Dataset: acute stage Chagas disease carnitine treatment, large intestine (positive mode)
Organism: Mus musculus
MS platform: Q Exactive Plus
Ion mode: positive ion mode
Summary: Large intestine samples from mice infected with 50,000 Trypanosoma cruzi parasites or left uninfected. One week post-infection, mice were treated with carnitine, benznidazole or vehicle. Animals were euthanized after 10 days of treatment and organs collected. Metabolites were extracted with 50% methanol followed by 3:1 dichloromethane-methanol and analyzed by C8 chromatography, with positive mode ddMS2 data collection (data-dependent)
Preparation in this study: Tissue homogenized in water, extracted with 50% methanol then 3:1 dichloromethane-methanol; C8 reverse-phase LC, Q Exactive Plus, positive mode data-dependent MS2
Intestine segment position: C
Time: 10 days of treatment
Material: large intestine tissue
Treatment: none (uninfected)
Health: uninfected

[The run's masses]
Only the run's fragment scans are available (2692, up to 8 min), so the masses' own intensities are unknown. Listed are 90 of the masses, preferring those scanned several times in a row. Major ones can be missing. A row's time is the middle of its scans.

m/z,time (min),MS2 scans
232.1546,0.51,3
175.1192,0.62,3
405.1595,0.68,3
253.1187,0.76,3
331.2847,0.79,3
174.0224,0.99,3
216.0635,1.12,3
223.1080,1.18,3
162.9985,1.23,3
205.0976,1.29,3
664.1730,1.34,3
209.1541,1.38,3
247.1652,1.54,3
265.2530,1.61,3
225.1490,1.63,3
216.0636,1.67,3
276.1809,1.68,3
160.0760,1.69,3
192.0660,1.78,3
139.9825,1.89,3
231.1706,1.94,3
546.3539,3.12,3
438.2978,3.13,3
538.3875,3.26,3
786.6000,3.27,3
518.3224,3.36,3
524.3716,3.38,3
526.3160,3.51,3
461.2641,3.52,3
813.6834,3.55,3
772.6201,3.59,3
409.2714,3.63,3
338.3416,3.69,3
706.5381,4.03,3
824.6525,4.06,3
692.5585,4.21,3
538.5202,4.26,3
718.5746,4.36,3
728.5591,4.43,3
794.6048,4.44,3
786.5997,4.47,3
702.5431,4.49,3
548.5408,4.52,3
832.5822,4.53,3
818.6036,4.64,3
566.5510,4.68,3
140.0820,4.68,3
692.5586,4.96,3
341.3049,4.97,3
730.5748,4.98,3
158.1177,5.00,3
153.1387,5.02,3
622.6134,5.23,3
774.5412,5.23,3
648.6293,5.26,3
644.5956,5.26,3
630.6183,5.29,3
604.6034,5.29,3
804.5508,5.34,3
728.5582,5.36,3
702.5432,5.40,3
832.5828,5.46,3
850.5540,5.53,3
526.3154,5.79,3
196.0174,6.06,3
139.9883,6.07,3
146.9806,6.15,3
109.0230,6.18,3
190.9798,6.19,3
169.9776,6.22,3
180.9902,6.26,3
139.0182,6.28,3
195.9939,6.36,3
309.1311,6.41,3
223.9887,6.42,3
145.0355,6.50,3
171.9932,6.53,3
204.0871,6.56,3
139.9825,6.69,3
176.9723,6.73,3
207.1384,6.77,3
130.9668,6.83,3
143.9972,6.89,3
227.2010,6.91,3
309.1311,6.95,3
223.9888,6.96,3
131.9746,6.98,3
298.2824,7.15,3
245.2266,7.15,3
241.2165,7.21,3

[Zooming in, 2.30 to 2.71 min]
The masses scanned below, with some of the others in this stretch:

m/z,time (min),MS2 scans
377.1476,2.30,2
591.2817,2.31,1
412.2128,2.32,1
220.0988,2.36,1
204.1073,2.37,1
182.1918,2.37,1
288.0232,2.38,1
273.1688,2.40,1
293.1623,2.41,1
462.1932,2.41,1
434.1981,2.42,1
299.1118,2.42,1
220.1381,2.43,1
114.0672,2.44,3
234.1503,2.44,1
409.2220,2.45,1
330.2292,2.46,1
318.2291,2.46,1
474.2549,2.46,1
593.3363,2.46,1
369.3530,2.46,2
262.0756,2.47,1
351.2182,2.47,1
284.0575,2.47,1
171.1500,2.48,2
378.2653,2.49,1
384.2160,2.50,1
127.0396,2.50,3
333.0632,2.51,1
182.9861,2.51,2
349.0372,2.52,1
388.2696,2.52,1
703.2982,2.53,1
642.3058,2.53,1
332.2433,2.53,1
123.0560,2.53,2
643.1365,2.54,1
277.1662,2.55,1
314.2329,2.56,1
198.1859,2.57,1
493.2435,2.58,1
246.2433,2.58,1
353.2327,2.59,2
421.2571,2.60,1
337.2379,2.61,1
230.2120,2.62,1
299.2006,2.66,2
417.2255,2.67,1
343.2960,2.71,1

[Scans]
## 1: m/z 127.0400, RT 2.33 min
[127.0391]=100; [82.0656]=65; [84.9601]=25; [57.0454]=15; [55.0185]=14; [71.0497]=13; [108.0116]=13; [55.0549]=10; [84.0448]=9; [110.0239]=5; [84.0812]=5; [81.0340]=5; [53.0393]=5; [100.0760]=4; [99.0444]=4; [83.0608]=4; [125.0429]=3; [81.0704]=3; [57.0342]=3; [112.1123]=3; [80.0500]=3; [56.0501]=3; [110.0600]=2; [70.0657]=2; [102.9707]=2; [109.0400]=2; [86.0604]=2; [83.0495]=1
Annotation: By mass alone: 99.0444 C5H7O2+, 81.0340 C5H5O+, 71.0497 C4H7O+, 57.0454 C2H5N2+, 55.0549 C4H7+, 55.0185 C3H3O+, 53.0393 C4H5+.

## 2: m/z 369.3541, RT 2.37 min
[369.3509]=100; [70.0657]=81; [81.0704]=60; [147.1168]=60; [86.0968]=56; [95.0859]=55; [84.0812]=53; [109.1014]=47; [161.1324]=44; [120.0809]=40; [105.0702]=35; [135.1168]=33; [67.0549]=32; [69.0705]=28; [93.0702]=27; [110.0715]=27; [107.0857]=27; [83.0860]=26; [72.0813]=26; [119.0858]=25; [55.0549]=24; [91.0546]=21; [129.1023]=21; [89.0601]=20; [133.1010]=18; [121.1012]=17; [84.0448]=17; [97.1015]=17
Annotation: By mass alone: 161.1324 C12H17+, 147.1168 C11H15+, 135.1168 C10H15+, 133.1010 C10H13+, 121.1012 C9H13+, 120.0809 C8H10N+, 119.0858 C9H11+, 110.0715 C5H8N3+, 109.1014 C8H13+, 107.0857 C8H11+, 105.0702 C8H9+, 97.1015 C7H13+, 95.0859 C7H11+, 93.0702 C7H9+, 91.0546 C7H7+, 89.0601 C4H9O2+, 86.0968 C5H12N+, 84.0812 C5H10N+, 84.0448 C4H6NO+, 83.0860 C6H11+, 81.0704 C6H9+, 72.0813 C4H10N+, 70.0657 C4H8N+, 69.0705 C5H9+, 67.0549 C5H7+, 55.0549 C4H7+. Possible markers: 120.0809 (phenylalanine immonium), 110.0715 (histidine immonium), 91.0546 (benzyl or tropylium).

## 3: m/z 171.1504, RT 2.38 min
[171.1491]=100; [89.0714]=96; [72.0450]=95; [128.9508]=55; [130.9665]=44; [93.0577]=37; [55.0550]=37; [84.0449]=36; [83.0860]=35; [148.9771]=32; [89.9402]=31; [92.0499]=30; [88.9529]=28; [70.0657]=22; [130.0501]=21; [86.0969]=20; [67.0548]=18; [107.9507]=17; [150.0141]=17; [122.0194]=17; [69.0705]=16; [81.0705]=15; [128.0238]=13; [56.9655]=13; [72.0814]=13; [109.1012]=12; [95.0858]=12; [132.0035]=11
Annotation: By mass alone: 109.1012 C8H13+, 95.0858 C7H11+, 89.0714 C3H9N2O+, 86.0969 C5H12N+, 84.0449 C4H6NO+, 83.0860 C6H11+, 81.0705 C6H9+, 72.0814 C4H10N+, 72.0450 C3H6NO+, 70.0657 C4H8N+, 69.0705 C5H9+, 67.0548 C5H7+, 55.0550 C4H7+. Possible markers: 86.0969 (leucine or isoleucine immonium), 84.0449 (glutamate or glutamine fragment), 70.0657 (proline immonium).

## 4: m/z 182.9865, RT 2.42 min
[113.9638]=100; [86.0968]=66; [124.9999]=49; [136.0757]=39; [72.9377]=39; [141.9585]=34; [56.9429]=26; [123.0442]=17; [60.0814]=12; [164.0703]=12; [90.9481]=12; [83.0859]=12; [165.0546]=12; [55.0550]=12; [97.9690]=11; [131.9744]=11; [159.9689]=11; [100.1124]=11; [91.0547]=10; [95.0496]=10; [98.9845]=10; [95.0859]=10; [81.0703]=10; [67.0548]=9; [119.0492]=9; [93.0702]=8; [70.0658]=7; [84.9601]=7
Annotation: Probably not a sample metabolite as such: iron adduct ion, FeC5H7N2O2+.

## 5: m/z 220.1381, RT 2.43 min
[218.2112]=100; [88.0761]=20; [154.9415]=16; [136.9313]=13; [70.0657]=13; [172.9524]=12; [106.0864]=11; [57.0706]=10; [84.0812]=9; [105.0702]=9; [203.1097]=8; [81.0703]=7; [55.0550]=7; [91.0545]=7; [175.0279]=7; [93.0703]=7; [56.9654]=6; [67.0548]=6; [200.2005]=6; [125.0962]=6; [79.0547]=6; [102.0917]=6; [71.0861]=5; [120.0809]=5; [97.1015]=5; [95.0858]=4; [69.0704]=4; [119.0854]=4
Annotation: Ion formula probably C10H22NO2S+. This spectrum alone may not be enough to confirm it. Much of the strong signal is not assigned to this ion.

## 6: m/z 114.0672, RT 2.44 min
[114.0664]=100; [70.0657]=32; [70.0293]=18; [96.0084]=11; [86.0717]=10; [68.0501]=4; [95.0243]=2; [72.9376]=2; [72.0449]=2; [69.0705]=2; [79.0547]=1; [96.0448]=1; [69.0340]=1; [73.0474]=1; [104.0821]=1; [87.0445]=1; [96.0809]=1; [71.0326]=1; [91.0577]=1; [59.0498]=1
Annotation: Precursor loses CO to 86.0717. By mass alone: 72.0449 C3H6NO+, 70.0657 C4H8N+, 70.0293 C3H4NO+, 69.0705 C5H9+, 68.0501 C4H6N+. Possible markers: 70.0657 (proline immonium).

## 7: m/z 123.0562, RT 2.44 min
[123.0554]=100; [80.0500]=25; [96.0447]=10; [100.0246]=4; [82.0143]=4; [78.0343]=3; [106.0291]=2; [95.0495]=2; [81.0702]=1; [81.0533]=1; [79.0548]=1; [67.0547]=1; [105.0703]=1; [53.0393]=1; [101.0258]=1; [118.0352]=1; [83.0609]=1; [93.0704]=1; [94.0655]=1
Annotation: Nicotinamide, NC(=O)c1cccnc1; C6H6N2O, [M+H]+. No standard was run. Likely class: Pyridines and derivatives.
Chance of each structure for C6H6N2O [M+H]+:
Nicotinamide, NC(=O)c1cccnc1: 0.91
none of these: 0.09
Fragment ions:
m/z 78.0343 C5H4N+ loss of CH3NO
m/z 80.0500 C5H6N+ loss of HNCO
m/z 96.0447 C5H6NO+ loss of HCN
m/z 106.0291 C6H4NO+ loss of NH3
m/z 123.0554 C6H7N2O+ (precursor)

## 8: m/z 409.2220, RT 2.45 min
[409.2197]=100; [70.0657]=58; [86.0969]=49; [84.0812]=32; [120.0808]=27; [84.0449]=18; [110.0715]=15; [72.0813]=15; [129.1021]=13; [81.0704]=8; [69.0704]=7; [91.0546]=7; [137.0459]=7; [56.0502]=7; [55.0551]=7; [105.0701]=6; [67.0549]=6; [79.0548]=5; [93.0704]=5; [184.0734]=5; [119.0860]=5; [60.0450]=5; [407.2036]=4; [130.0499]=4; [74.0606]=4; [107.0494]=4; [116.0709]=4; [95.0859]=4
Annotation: By mass alone: 130.0499 C5H8NO3+, 120.0808 C8H10N+, 119.0860 C9H11+, 116.0709 C5H10NO2+, 110.0715 C5H8N3+, 107.0494 C7H7O+, 105.0701 C8H9+, 95.0859 C7H11+, 93.0704 C7H9+, 91.0546 C7H7+, 86.0969 C5H12N+, 84.0812 C5H10N+, 84.0449 C4H6NO+, 81.0704 C6H9+, 79.0548 C6H7+, 74.0606 C3H8NO+, 72.0813 C4H10N+, 70.0657 C4H8N+, 69.0704 C5H9+, 67.0549 C5H7+, 60.0450 C2H6NO+, 56.0502 C3H6N+, 55.0551 C4H7+. Possible markers: 120.0808 (phenylalanine immonium), 110.0715 (histidine immonium), 84.0812 (lysine or pipecolate immonium).

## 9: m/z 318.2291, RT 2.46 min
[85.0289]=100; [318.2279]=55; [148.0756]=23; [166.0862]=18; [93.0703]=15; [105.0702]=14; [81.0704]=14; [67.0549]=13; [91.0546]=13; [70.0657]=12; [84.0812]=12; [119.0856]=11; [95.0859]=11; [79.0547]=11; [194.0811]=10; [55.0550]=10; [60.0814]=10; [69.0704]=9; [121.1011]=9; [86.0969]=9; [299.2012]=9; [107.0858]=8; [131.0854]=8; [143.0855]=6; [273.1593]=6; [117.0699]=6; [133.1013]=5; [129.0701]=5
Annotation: Level 3: CAR 9:0;O | C16H31NO5 | [M+H]+.
Fragment ions:
m/z 55.0550 C4H7+
m/z 60.0814 C3H10N+
m/z 67.0549 C5H7+
m/z 69.0704 C5H9+
m/z 70.0657 C4H8N+
m/z 79.0547 C6H7+
m/z 81.0704 C6H9+
m/z 84.0812 C5H10N+
m/z 85.0289 C4H5O2+
m/z 86.0969 C5H12N+
m/z 91.0546 C7H7+
m/z 93.0703 C7H9+
m/z 95.0859 C7H11+
m/z 105.0702 C8H9+
m/z 107.0858 C8H11+
m/z 117.0699 C9H9+
m/z 119.0856 C9H11+
m/z 121.1011 C9H13+
m/z 129.0701 C10H9+
m/z 131.0854 C10H11+
m/z 133.1013 C10H13+
m/z 143.0855 C11H11+
m/z 148.0756 C9H10NO+
m/z 166.0862 C9H12NO2+
m/z 318.2279 C16H32NO5+ (precursor)

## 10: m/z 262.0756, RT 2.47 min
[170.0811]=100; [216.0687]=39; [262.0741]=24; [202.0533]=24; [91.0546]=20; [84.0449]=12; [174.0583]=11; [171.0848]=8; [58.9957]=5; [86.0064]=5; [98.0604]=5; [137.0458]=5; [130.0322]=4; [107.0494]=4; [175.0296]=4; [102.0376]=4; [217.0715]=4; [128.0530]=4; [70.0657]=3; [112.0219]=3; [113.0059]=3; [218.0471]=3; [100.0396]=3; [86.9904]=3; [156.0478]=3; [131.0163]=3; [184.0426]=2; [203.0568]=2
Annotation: Composition C10H16NO5S+; not identified further. Likely class: Carboxylic acids and derivatives.
Chance of each structure for C10H17NO6S [M+H-H2O]+:
O=C(O)CCCC(NC(CCS)C(=O)O)C(=O)O: 0.06
CSCCC(NC(CCC(=O)O)C(=O)O)C(=O)O: 0.04
none of these: 0.90
Fragment ions:
m/z 58.9957 C2H3S+
m/z 84.0449 C4H6NO+ loss of C6H10O4S
m/z 86.0064 C3H4NS+ loss of C7H12O5
m/z 91.0546 C7H7+ loss of C3H9NO5S
m/z 98.0604 C5H8NO+ loss of C5H8O4S
m/z 102.0376 C4H8NS+ loss of C6H8O5
m/z 107.0494 C7H7O+ loss of C3H9NO4S
m/z 130.0322 C5H8NOS+ loss of C5H8O4
m/z 170.0811 C8H12NO3+ loss of C2H4O2S
m/z 174.0583 C7H12NO2S+ loss of C3H4O3
m/z 202.0533 C8H12NO3S+ loss of C2H4O2
m/z 216.0687 C9H14NO3S+ loss of CH2O2
m/z 262.0741 C10H16NO5S+ (precursor)

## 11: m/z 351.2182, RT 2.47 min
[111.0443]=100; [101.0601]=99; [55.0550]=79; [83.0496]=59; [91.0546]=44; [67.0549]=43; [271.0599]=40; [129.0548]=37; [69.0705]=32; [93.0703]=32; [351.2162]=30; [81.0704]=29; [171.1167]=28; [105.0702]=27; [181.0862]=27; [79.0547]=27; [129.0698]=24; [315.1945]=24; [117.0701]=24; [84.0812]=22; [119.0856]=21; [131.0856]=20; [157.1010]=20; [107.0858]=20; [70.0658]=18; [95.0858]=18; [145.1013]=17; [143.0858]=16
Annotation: C20H30O5, [M+H]+, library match (level 2). SMILES CCC=CCC(O)C=CC1C(O)CC2OC(=CCCCC(=O)O)CC21. Class: Organic acids and derivatives / Hydroxy acids and derivatives.
Fragment ions:
m/z 55.0550 C4H7+
m/z 67.0549 C5H7+
m/z 69.0705 C5H9+
m/z 79.0547 C6H7+
m/z 81.0704 C6H9+
m/z 83.0496 C5H7O+
m/z 91.0546 C7H7+
m/z 93.0703 C7H9+
m/z 95.0858 C7H11+
m/z 101.0601 C5H9O2+
m/z 105.0702 C8H9+
m/z 107.0858 C8H11+
m/z 111.0443 C6H7O2+
m/z 117.0701 C9H9+
m/z 119.0856 C9H11+
m/z 129.0548 C6H9O3+
m/z 129.0698 C10H9+
m/z 131.0856 C10H11+
m/z 143.0858 C11H11+
m/z 157.1010 C12H13+ loss of C8H18O5
m/z 171.1167 C13H15+ loss of C7H16O5
m/z 181.0862 C10H13O3+ loss of C10H18O2
m/z 351.2162 C20H31O5+ (precursor)

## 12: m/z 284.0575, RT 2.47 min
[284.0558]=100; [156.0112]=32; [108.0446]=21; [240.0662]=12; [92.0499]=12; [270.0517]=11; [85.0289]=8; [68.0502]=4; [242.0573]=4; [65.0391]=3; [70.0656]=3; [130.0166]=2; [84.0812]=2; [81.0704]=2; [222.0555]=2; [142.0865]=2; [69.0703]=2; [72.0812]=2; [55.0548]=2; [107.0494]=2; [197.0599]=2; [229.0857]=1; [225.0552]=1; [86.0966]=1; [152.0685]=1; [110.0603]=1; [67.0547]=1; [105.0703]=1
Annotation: Composition C10H15NNaO5S+; not identified further. Likely class: Carboxylic acids and derivatives. This ion alone may not settle the call.
Fragment ions:
m/z 55.0548 C4H7+
m/z 65.0391 C5H5+
m/z 67.0547 C5H7+
m/z 68.0502 C4H6N+
m/z 69.0703 C5H9+
m/z 70.0656 C4H8N+
m/z 72.0812 C4H10N+
m/z 81.0704 C6H9+
m/z 84.0812 C5H10N+ loss of C5H5NaO5S
m/z 85.0289 C4H5O2+ loss of C6H10NNaO3S
m/z 86.0966 C5H12N+ loss of C5H3NaO5S
m/z 92.0499 C6H6N+ loss of C4H9NaO5S
m/z 107.0494 C7H7O+ loss of C3H8NNaO4S
m/z 108.0446 C6H6NO+ loss of C4H9NaO4S
m/z 110.0603 C6H8NO+ loss of C4H7NaO4S
m/z 142.0865 C7H12NO2+ loss of C3H3NaO3S
m/z 152.0685 C6H11NNaO2+ loss of C4H4O3S
m/z 156.0112 C6H6NO2S+ loss of C4H9NaO3
m/z 222.0555 C9H13NNaO2S+ loss of CH2O3
m/z 225.0552 C9H14NaO3S+ loss of CHNO2
m/z 240.0662 C9H15NNaO3S+ loss of CO2
m/z 284.0558 C10H15NNaO5S+ (precursor)

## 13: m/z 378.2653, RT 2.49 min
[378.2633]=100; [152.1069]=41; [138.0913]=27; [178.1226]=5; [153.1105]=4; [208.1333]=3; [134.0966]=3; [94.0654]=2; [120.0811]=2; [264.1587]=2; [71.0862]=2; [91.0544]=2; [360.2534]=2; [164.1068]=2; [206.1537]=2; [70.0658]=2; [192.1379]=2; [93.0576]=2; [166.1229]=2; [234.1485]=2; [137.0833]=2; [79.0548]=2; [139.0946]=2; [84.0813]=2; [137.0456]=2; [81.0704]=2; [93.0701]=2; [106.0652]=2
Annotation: The ion is best explained as C22H36NO4+.
Fragment ions:
m/z 70.0658 C4H8N+
m/z 71.0862 C5H11+
m/z 79.0548 C6H7+
m/z 91.0544 C7H7+
m/z 94.0654 C6H8N+
m/z 120.0811 C8H10N+
m/z 134.0966 C9H12N+
m/z 138.0913 C8H12NO+
m/z 152.1069 C9H14NO+
m/z 164.1068 C10H14NO+
m/z 166.1229 C10H16NO+
m/z 178.1226 C11H16NO+
m/z 192.1379 C12H18NO+ loss of C10H18O3
m/z 206.1537 C13H20NO+ loss of C9H16O3
m/z 208.1333 C12H18NO2+ loss of C10H18O2
m/z 234.1485 C14H20NO2+ loss of C8H16O2
m/z 360.2534 C22H34NO3+ loss of H2O
m/z 378.2633 C22H36NO4+ (precursor)

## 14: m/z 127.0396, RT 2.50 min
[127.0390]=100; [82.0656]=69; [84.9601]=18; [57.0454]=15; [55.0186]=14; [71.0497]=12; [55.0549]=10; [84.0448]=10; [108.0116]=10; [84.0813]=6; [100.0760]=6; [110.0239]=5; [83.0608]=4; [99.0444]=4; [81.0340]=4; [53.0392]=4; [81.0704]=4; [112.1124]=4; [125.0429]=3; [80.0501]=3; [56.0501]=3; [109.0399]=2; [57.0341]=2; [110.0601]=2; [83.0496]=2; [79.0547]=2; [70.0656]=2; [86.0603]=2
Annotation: Composition C6H7O3+; not identified further. This scan alone may not settle the call.

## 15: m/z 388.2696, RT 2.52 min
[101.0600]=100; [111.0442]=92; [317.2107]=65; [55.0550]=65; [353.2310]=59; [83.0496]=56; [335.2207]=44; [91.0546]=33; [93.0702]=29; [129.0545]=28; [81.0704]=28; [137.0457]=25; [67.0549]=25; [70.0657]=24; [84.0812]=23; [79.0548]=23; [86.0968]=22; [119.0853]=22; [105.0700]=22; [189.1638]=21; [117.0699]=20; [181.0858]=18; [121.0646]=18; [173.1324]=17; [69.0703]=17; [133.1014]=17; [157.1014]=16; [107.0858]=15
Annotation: Composition C20H38NO6+; not identified further. Likely class: Fatty Acyls.
Fragment ions:
m/z 55.0550 C4H7+
m/z 67.0549 C5H7+
m/z 69.0703 C5H9+
m/z 79.0548 C6H7+
m/z 81.0704 C6H9+
m/z 83.0496 C5H7O+
m/z 91.0546 C7H7+
m/z 93.0702 C7H9+
m/z 101.0600 C5H9O2+
m/z 105.0700 C8H9+
m/z 107.0858 C8H11+
m/z 111.0442 C6H7O2+
m/z 117.0699 C9H9+
m/z 119.0853 C9H11+
m/z 121.0646 C8H9O+
m/z 129.0545 C6H9O3+
m/z 133.1014 C10H13+
m/z 137.0457 C4H9O5+
m/z 157.1014 C12H13+
m/z 173.1324 C13H17+
m/z 181.0858 C10H13O3+
m/z 189.1638 C14H21+
m/z 317.2107 C20H29O3+

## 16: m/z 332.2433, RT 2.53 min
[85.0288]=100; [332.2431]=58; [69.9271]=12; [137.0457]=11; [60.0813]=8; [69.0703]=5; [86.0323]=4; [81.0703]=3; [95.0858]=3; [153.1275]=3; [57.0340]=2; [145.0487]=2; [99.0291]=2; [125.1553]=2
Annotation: Level 3: CAR 10:0;O | C17H33NO5 | [M+H]+.
Fragment ions:
m/z 60.0813 C3H10N+
m/z 69.0703 C5H9+
m/z 85.0288 C4H5O2+
m/z 137.0457 C4H9O5+ loss of C13H25N
m/z 332.2431 C17H34NO5+ (precursor)

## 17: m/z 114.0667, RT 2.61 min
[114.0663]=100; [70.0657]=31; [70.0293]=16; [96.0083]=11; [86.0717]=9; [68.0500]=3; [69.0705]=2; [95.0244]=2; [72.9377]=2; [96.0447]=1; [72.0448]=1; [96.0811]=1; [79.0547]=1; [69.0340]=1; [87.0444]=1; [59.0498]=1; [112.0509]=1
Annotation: Likely formula C4H7N3O ([M+H]+, ion C4H8N3O+).

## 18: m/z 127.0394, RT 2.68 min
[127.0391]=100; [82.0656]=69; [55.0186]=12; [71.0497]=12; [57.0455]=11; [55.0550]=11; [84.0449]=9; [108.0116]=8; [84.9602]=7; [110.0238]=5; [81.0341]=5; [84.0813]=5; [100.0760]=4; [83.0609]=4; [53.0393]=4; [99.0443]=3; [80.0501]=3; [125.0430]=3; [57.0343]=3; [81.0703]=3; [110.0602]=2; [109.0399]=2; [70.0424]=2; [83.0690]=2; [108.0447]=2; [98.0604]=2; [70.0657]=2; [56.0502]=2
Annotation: Ion formula probably C6H7O3+. May be an in-source fragment.

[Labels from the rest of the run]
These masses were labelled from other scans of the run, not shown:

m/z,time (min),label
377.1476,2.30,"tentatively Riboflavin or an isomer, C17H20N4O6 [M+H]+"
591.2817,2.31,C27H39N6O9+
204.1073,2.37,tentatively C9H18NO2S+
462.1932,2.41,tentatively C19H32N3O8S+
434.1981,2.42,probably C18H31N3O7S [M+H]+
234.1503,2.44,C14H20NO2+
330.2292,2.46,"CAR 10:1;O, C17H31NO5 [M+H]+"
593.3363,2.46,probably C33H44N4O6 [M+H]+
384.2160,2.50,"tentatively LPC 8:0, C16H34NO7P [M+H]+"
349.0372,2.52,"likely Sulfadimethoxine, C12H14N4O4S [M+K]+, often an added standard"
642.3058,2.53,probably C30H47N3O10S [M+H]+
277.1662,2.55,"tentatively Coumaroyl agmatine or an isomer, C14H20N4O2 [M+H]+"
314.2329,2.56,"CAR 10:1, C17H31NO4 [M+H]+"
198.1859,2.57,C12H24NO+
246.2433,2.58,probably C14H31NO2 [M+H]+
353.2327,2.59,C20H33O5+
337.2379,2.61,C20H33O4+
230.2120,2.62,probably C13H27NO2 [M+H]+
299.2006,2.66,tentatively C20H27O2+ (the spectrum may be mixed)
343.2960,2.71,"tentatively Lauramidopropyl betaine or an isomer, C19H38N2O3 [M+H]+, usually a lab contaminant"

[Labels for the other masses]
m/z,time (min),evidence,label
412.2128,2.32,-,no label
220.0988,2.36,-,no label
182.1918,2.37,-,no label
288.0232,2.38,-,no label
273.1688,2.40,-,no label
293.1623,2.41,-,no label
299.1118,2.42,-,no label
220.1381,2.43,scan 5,tentatively C10H22NO2S+ (the spectrum may be mixed)
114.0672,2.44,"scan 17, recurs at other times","probably C4H7N3O [M+H]+ (perhaps background, or a peak's tail)"
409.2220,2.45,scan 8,no label
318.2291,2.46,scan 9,"CAR 9:0;O, C16H31NO5 [M+H]+"
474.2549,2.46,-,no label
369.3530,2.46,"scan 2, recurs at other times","no label (perhaps background, or a peak's tail)"
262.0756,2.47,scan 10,C10H16NO5S+
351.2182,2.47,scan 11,"putatively CCC=CCC(O)C=CC1C(O)CC2OC(=CCCCC(=O)O)CC21, C20H30O5 [M+H]+"
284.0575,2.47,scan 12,probably C10H15NNaO5S+
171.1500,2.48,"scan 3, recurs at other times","no label (perhaps background, or a peak's tail)"
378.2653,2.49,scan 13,C22H36NO4+
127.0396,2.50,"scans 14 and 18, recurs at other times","probably C6H7O3+ (perhaps background, or a peak's tail)"
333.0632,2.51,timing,"probably [M+Na]+ of the molecule that gives 349.0372 (likely Sulfadimethoxine), often an added standard"
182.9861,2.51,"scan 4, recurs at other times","probably an iron adduct ion (perhaps background, or a peak's tail)"
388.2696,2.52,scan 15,C20H38NO6+
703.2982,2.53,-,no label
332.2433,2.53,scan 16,"CAR 10:0;O, C17H33NO5 [M+H]+"
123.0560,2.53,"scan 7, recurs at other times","Nicotinamide, C6H6N2O [M+H]+ (perhaps background, or a peak's tail)"
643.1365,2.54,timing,"probably [2M+Na]+ of the molecule that gives 349.0372 (likely Sulfadimethoxine), often an added standard"
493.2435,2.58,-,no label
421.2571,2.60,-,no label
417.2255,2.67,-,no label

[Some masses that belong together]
- At 2.52 min, 3 masses probably come from one molecule, likely Sulfadimethoxine (C12H14N4O4S), often an added standard: 349.0372 [M+K]+, 333.0632 [M+Na]+ and 643.1365 [2M+Na]+.